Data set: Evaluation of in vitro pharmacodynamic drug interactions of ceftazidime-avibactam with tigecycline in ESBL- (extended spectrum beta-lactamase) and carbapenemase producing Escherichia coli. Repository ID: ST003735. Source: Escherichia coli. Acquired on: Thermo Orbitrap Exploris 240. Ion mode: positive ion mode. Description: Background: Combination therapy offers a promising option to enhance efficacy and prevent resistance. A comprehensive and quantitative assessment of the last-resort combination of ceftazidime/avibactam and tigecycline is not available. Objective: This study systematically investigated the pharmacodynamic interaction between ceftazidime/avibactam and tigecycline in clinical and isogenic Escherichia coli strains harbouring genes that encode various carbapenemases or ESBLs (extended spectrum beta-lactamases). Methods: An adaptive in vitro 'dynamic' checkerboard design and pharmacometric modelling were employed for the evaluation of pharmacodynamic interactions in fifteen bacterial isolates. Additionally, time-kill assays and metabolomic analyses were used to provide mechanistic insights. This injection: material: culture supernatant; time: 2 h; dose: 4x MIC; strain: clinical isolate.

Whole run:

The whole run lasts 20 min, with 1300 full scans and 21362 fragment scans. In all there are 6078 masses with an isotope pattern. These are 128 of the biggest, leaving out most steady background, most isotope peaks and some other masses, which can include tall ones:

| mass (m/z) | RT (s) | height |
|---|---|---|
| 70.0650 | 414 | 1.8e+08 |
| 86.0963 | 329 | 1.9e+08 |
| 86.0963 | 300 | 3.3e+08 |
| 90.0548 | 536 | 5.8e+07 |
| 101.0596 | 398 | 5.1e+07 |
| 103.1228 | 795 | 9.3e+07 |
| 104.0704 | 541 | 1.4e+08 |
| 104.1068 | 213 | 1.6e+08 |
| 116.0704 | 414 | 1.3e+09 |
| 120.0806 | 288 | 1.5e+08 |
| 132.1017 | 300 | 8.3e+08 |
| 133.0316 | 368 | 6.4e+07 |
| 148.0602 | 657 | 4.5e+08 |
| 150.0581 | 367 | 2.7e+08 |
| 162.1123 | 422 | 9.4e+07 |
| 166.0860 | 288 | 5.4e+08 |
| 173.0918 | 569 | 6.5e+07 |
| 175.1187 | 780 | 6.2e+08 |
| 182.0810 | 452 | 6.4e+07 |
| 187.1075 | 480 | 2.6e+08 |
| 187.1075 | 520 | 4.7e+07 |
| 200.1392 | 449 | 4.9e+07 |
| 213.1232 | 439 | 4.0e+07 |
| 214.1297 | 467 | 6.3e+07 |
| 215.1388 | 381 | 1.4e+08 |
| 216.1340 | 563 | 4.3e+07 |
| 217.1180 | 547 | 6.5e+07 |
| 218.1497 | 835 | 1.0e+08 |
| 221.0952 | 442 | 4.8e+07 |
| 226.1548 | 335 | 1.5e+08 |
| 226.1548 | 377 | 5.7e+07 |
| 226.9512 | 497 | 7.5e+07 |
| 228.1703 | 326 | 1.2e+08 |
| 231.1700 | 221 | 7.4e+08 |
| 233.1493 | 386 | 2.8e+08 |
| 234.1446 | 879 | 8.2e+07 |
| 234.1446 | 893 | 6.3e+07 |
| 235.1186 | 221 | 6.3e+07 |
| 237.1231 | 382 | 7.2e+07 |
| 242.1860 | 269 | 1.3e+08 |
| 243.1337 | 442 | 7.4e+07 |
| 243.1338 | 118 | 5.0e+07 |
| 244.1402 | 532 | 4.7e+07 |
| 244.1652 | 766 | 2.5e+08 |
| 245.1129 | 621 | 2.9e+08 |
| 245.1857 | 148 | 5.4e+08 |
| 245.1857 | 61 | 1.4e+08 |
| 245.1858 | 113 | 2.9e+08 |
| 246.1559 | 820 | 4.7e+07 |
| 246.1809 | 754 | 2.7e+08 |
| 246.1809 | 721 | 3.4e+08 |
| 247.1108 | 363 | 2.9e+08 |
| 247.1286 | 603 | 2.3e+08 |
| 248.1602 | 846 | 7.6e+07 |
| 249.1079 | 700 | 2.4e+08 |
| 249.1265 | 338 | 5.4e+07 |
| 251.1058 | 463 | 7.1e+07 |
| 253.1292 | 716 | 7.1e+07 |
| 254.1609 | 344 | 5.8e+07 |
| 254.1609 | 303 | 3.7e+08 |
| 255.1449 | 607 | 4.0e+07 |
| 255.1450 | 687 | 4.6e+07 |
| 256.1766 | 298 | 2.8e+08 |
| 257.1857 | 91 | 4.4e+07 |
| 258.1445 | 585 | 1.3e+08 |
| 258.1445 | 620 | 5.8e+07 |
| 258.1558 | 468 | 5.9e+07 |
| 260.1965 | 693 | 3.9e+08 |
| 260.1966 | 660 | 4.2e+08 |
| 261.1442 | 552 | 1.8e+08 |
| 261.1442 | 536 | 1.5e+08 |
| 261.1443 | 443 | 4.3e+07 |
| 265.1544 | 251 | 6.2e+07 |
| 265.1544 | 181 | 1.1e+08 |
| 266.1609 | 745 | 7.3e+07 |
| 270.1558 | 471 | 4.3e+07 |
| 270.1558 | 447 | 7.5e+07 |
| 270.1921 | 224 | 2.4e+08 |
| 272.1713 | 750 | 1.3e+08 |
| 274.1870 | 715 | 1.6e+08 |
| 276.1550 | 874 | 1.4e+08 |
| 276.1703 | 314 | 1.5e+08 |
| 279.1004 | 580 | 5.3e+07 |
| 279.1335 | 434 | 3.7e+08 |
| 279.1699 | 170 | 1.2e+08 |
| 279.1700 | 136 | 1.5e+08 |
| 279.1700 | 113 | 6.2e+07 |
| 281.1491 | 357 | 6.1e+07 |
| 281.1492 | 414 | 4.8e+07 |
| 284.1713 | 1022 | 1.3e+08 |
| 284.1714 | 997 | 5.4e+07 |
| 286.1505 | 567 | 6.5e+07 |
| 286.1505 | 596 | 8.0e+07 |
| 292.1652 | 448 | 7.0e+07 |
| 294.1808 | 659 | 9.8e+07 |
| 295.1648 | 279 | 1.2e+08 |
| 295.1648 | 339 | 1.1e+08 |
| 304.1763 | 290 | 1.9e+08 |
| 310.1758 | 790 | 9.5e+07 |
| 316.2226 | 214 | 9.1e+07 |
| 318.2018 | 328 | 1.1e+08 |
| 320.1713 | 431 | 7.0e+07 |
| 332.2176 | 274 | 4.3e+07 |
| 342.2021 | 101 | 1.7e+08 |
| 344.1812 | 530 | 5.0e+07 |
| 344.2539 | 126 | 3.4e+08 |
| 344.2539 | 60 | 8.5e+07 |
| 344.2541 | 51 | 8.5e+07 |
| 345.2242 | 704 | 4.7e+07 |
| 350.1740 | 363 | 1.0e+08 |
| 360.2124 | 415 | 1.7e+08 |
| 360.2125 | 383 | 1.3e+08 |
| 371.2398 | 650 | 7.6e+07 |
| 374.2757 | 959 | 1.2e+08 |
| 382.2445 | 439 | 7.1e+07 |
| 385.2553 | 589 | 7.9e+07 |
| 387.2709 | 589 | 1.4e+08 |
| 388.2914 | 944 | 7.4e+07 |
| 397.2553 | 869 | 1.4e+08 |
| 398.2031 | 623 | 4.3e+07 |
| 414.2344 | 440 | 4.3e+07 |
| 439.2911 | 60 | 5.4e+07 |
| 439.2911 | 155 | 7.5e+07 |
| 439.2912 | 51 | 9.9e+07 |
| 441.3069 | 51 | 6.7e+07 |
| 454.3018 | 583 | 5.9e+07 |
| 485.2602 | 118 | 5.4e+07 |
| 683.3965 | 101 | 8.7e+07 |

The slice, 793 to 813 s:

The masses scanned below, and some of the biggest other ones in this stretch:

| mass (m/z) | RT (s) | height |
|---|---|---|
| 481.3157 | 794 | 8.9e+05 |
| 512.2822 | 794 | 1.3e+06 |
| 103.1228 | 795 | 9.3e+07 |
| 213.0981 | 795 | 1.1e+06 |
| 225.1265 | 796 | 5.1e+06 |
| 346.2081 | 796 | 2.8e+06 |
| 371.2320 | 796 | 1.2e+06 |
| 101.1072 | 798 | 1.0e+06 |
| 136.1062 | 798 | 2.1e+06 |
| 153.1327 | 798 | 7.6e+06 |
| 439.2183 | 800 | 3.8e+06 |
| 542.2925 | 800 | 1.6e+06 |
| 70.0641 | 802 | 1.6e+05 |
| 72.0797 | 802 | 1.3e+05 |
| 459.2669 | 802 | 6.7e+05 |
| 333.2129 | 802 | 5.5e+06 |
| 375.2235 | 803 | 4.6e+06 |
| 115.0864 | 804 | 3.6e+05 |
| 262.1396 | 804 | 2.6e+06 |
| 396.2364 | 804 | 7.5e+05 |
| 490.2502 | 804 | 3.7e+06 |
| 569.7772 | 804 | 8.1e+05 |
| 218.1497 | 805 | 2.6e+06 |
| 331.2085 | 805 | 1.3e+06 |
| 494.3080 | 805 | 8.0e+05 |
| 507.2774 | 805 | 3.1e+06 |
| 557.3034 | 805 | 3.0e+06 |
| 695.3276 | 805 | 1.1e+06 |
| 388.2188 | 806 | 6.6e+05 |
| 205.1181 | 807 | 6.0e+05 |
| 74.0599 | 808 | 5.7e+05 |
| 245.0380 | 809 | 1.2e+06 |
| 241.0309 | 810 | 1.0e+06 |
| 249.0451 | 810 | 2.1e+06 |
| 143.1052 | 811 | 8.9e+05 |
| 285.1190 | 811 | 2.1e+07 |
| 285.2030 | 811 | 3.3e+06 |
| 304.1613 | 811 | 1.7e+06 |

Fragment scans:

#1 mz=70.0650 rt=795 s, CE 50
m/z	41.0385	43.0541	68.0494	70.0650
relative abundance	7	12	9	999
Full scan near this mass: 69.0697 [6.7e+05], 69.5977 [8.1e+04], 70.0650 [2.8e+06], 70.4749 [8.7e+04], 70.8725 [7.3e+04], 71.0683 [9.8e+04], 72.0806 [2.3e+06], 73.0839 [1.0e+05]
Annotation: Composition C4H8N+; not identified further. Confidence 0.99.
Peaks: m/z 70.0650 precursor | m/z 43.0541 C3H7+ | m/z 41.0385 C3H5+

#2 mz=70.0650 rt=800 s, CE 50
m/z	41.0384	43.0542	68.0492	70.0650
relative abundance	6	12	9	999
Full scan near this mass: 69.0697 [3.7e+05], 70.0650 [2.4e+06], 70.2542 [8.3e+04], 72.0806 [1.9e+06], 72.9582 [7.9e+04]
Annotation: Composition C4H8N+; not identified further. Possibly formed in the source. Confidence 0.99.
Peaks: m/z 70.0650 precursor | m/z 43.0542 C3H7+ | m/z 41.0384 C3H5+

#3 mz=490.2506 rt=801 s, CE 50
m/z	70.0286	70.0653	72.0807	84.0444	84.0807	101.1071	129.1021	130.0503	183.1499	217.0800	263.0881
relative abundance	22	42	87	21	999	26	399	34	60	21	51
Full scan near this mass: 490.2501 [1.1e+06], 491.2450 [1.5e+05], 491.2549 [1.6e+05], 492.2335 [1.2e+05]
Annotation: Ion C20H36N5O9+, likely [M+H]+ of C20H35N5O9; structure open. Confidence 1.00.
Peaks: m/z 263.0881 C9H15N2O7+ | m/z 183.1499 C10H19N2O+ | m/z 129.1021 C6H13N2O+ | m/z 84.0807 C5H10N+ | m/z 72.0807 C4H10N+ | m/z 70.0653 C4H8N+

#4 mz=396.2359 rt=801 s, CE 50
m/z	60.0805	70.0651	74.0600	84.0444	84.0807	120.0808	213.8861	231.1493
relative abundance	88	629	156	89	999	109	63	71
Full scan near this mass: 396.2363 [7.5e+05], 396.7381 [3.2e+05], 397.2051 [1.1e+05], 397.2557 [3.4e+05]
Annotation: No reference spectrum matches. Formula: undetermined. Low-mass fragments fit 120.0808 C8H10N+, 84.0807 C5H10N+, 84.0444 C4H6NO+, 74.0600 C3H8NO+, 70.0651 C4H8N+, 60.0805 C3H10N+.

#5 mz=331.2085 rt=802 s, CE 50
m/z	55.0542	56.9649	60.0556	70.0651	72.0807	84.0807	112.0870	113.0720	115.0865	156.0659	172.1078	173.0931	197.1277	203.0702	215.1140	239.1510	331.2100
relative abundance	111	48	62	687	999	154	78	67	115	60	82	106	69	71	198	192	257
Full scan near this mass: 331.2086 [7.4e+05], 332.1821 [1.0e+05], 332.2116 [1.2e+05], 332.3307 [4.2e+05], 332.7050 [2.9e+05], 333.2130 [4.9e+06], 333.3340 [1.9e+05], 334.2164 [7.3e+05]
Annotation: Ion C13H27N6O4+, likely [M+H]+ of C13H26N6O4; structure open. Confidence 0.99. Class: Polypeptides.
Peaks: m/z 331.2100 precursor | m/z 239.1510 C11H19N4O2+ | m/z 215.1140 C8H15N4O3+ | m/z 197.1277 C10H17N2O2+ | m/z 172.1078 C7H14N3O2+ | m/z 156.0659 C7H10NO3+ | m/z 115.0865 C5H11N2O+ | m/z 112.0870 C5H10N3+ | m/z 84.0807 C5H10N+ | m/z 72.0807 C4H10N+ | m/z 70.0651 C4H8N+ | m/z 55.0542 C4H7+

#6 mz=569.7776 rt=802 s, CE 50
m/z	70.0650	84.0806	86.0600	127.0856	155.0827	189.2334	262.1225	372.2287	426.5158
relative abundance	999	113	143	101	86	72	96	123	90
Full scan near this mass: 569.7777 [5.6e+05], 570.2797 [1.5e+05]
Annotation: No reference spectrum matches. Formula: undetermined. Low-mass fragments fit 86.0600 C4H8NO+, 84.0806 C5H10N+, 70.0650 C4H8N+.

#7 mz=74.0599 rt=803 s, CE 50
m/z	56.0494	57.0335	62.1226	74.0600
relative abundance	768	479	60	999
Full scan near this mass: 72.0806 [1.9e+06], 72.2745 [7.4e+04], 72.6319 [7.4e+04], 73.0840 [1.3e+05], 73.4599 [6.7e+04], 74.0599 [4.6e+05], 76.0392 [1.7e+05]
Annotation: Ion C3H8NO+, likely [M+H]+ of C3H7NO; structure open. Confidence 0.89.
Ranked candidates for C3H7NO [M+H]+: Aminoacetone, CC(=O)CN, p=0.39 | Propanamide, CCC(N)=O, p=0.09 | 2-aminoprop-2-en-1-ol, C=C(N)CO, p=0.03 | something else, p=0.49
Peaks: m/z 74.0600 precursor | m/z 57.0335 C3H5O+ | m/z 56.0494 C3H6N+

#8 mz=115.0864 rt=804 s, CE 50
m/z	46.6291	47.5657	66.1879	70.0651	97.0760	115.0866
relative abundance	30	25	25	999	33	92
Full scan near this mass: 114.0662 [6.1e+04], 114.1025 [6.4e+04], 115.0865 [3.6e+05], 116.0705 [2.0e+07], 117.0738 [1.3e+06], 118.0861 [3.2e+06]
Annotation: Composition C5H11N2O+; not identified further. Confidence 1.00. Class: Carboxylic acids and derivatives.
Ranked candidates: 3-aminopiperidin-2-one, NC1CCCNC1=O as [M+H]+, p=0.27 | Ornithine, NCCCC(N)C(=O)O as [M+H-H2O]+, p=0.27 | prolinamide, NC(=O)C1CCCN1 as [M+H]+, p=0.07 | something else, p=0.39
Peaks: m/z 115.0866 precursor | m/z 70.0651 C4H8N+

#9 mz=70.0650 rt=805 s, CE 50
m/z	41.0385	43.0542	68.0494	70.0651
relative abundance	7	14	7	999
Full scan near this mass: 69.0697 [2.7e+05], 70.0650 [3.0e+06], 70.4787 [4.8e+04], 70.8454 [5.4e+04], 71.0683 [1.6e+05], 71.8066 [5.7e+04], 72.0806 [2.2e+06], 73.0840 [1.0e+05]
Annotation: Composition C4H8N+; not identified further. Possibly formed in the source. Confidence 0.99.
Peaks: m/z 70.0651 precursor | m/z 43.0542 C3H7+ | m/z 41.0385 C3H5+

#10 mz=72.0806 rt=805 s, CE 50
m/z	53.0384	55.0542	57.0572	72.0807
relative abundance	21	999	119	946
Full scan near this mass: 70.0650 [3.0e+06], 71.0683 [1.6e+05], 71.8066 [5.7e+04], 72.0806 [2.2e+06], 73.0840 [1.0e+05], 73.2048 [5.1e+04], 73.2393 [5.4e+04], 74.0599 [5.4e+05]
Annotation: Composition C4H10N+; not identified further. Possibly formed in the source. Confidence 1.00.
Peaks: m/z 72.0807 precursor | m/z 55.0542 C4H7+

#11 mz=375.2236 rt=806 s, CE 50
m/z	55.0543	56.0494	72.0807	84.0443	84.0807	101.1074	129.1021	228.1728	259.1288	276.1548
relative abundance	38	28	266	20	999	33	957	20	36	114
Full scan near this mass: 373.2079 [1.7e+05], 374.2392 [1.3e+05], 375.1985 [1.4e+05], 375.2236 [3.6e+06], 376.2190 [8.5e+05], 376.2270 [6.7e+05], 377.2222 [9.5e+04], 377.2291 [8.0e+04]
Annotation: Ion C16H31N4O6+, likely [M+H]+ of C16H30N4O6; structure open. Confidence 0.98.
Ranked candidates for C16H30N4O6 [M+H]+: Lys-Glu-Val, CC(C)C(NC(=O)C(CCC(=O)O)NC(=O)C(N)CCCCN)C(=O)O, p=0.49 | Glu-Lys-Val, CC(C)C(NC(=O)C(CCCCN)NC(=O)C(N)CCC(=O)O)C(=O)O, p=0.04 | something else, p=0.47
Peaks: m/z 276.1548 C11H22N3O5+ | m/z 129.1021 C6H13N2O+ | m/z 84.0807 C5H10N+ | m/z 72.0807 C4H10N+

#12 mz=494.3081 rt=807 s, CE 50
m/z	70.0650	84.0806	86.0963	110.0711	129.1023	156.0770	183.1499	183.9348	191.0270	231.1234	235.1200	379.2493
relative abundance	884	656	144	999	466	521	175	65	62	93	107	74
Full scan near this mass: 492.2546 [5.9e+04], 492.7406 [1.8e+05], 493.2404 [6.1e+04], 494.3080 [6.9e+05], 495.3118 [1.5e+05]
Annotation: Ion C23H40N7O5+, likely [M+H]+ of C23H39N7O5; structure open. Confidence 1.00. Class: Polypeptides.
Peaks: m/z 235.1200 C13H17NO3+• | m/z 183.1499 C10H19N2O+ | m/z 156.0770 C6H10N3O2+ | m/z 129.1023 C6H13N2O+ | m/z 110.0711 C5H8N3+ | m/z 86.0963 C5H12N+ | m/z 84.0806 C5H10N+ | m/z 70.0650 C4H8N+

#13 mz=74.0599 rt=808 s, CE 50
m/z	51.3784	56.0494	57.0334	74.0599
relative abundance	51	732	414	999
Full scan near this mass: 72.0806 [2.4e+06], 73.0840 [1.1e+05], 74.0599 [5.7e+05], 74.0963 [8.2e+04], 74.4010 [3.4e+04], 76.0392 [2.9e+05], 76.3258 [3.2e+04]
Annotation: Ion C3H8NO+, likely [M+H]+ of C3H7NO; structure open. Confidence 0.89.
Ranked candidates for C3H7NO [M+H]+: Aminoacetone, CC(=O)CN, p=0.39 | Propanamide, CCC(N)=O, p=0.09 | 2-aminoprop-2-en-1-ol, C=C(N)CO, p=0.03 | something else, p=0.49
Peaks: m/z 74.0599 precursor | m/z 57.0334 C3H5O+ | m/z 56.0494 C3H6N+

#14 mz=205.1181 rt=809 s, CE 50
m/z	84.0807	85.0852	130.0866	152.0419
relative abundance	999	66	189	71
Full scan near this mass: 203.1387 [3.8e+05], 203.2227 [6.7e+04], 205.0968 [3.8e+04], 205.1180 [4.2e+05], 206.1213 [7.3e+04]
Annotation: Ion C8H17N2O4+, likely [M+H]+ of C8H16N2O4; structure open. Confidence 0.84. Class: Carboxylic acids and derivatives.
Peaks: m/z 130.0866 C6H12NO2+ | m/z 84.0807 C5H10N+

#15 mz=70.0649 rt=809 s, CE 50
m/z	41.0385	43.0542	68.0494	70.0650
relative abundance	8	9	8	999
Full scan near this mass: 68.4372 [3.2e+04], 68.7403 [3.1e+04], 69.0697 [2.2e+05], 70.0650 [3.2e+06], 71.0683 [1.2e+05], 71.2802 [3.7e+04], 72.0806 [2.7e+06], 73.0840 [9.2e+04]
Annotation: Composition C4H8N+; not identified further. Possibly formed in the source. Confidence 0.99.
Peaks: m/z 70.0650 precursor | m/z 43.0542 C3H7+ | m/z 41.0385 C3H5+

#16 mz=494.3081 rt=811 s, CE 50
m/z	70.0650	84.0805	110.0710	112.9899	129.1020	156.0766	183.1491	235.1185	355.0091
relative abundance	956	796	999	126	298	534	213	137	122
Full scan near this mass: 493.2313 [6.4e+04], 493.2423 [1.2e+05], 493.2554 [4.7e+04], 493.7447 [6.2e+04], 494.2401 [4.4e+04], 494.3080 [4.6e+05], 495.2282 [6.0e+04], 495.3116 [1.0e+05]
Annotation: Ion C23H40N7O5+, likely [M+H]+ of C23H39N7O5; structure open. Confidence 1.00. Class: Polypeptides.
Peaks: m/z 235.1185 C11H15N4O2+ | m/z 183.1491 C10H19N2O+ | m/z 156.0766 C6H10N3O2+ | m/z 129.1020 C6H13N2O+ | m/z 110.0710 C5H8N3+ | m/z 84.0805 C5H10N+ | m/z 70.0650 C4H8N+

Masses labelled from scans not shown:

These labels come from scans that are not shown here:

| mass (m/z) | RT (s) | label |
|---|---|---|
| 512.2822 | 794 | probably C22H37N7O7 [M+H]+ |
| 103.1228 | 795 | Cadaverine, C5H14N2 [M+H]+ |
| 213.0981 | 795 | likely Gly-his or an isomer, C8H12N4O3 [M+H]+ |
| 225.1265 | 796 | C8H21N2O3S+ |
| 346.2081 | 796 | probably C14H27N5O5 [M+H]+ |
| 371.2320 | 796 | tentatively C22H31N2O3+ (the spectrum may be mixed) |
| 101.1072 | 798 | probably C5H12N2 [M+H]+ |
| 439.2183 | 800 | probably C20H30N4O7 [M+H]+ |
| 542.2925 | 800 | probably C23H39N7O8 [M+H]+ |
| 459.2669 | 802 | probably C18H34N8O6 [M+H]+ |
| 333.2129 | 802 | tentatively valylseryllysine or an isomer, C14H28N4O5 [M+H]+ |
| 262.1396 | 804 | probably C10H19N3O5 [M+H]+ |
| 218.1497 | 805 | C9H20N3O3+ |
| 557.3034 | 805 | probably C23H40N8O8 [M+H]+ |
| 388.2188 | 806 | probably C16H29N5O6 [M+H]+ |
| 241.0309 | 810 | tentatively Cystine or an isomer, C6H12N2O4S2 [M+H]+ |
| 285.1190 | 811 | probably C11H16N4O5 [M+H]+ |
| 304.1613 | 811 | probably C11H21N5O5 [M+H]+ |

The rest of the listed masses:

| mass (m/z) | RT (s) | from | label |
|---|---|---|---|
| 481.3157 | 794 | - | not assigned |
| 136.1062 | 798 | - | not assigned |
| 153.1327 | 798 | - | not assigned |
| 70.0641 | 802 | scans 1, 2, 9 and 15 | C4H8N+ |
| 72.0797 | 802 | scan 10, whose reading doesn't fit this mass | not assigned |
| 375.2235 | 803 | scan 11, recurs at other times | probably C16H30N4O6 [M+H]+ (perhaps background, or a peak's tail) |
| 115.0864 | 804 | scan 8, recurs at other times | C5H11N2O+ (perhaps background, or a peak's tail) |
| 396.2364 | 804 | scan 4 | not assigned |
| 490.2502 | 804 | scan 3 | probably C20H35N5O9 [M+H]+ |
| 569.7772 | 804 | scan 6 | not assigned |
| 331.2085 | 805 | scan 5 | probably C13H26N6O4 [M+H]+ |
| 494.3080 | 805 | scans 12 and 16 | probably C23H39N7O5 [M+H]+ |
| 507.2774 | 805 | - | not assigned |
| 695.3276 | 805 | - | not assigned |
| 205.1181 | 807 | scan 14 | probably C8H16N2O4 [M+H]+ |
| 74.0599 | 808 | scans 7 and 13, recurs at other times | probably C3H7NO [M+H]+ (perhaps background, or a peak's tail) |
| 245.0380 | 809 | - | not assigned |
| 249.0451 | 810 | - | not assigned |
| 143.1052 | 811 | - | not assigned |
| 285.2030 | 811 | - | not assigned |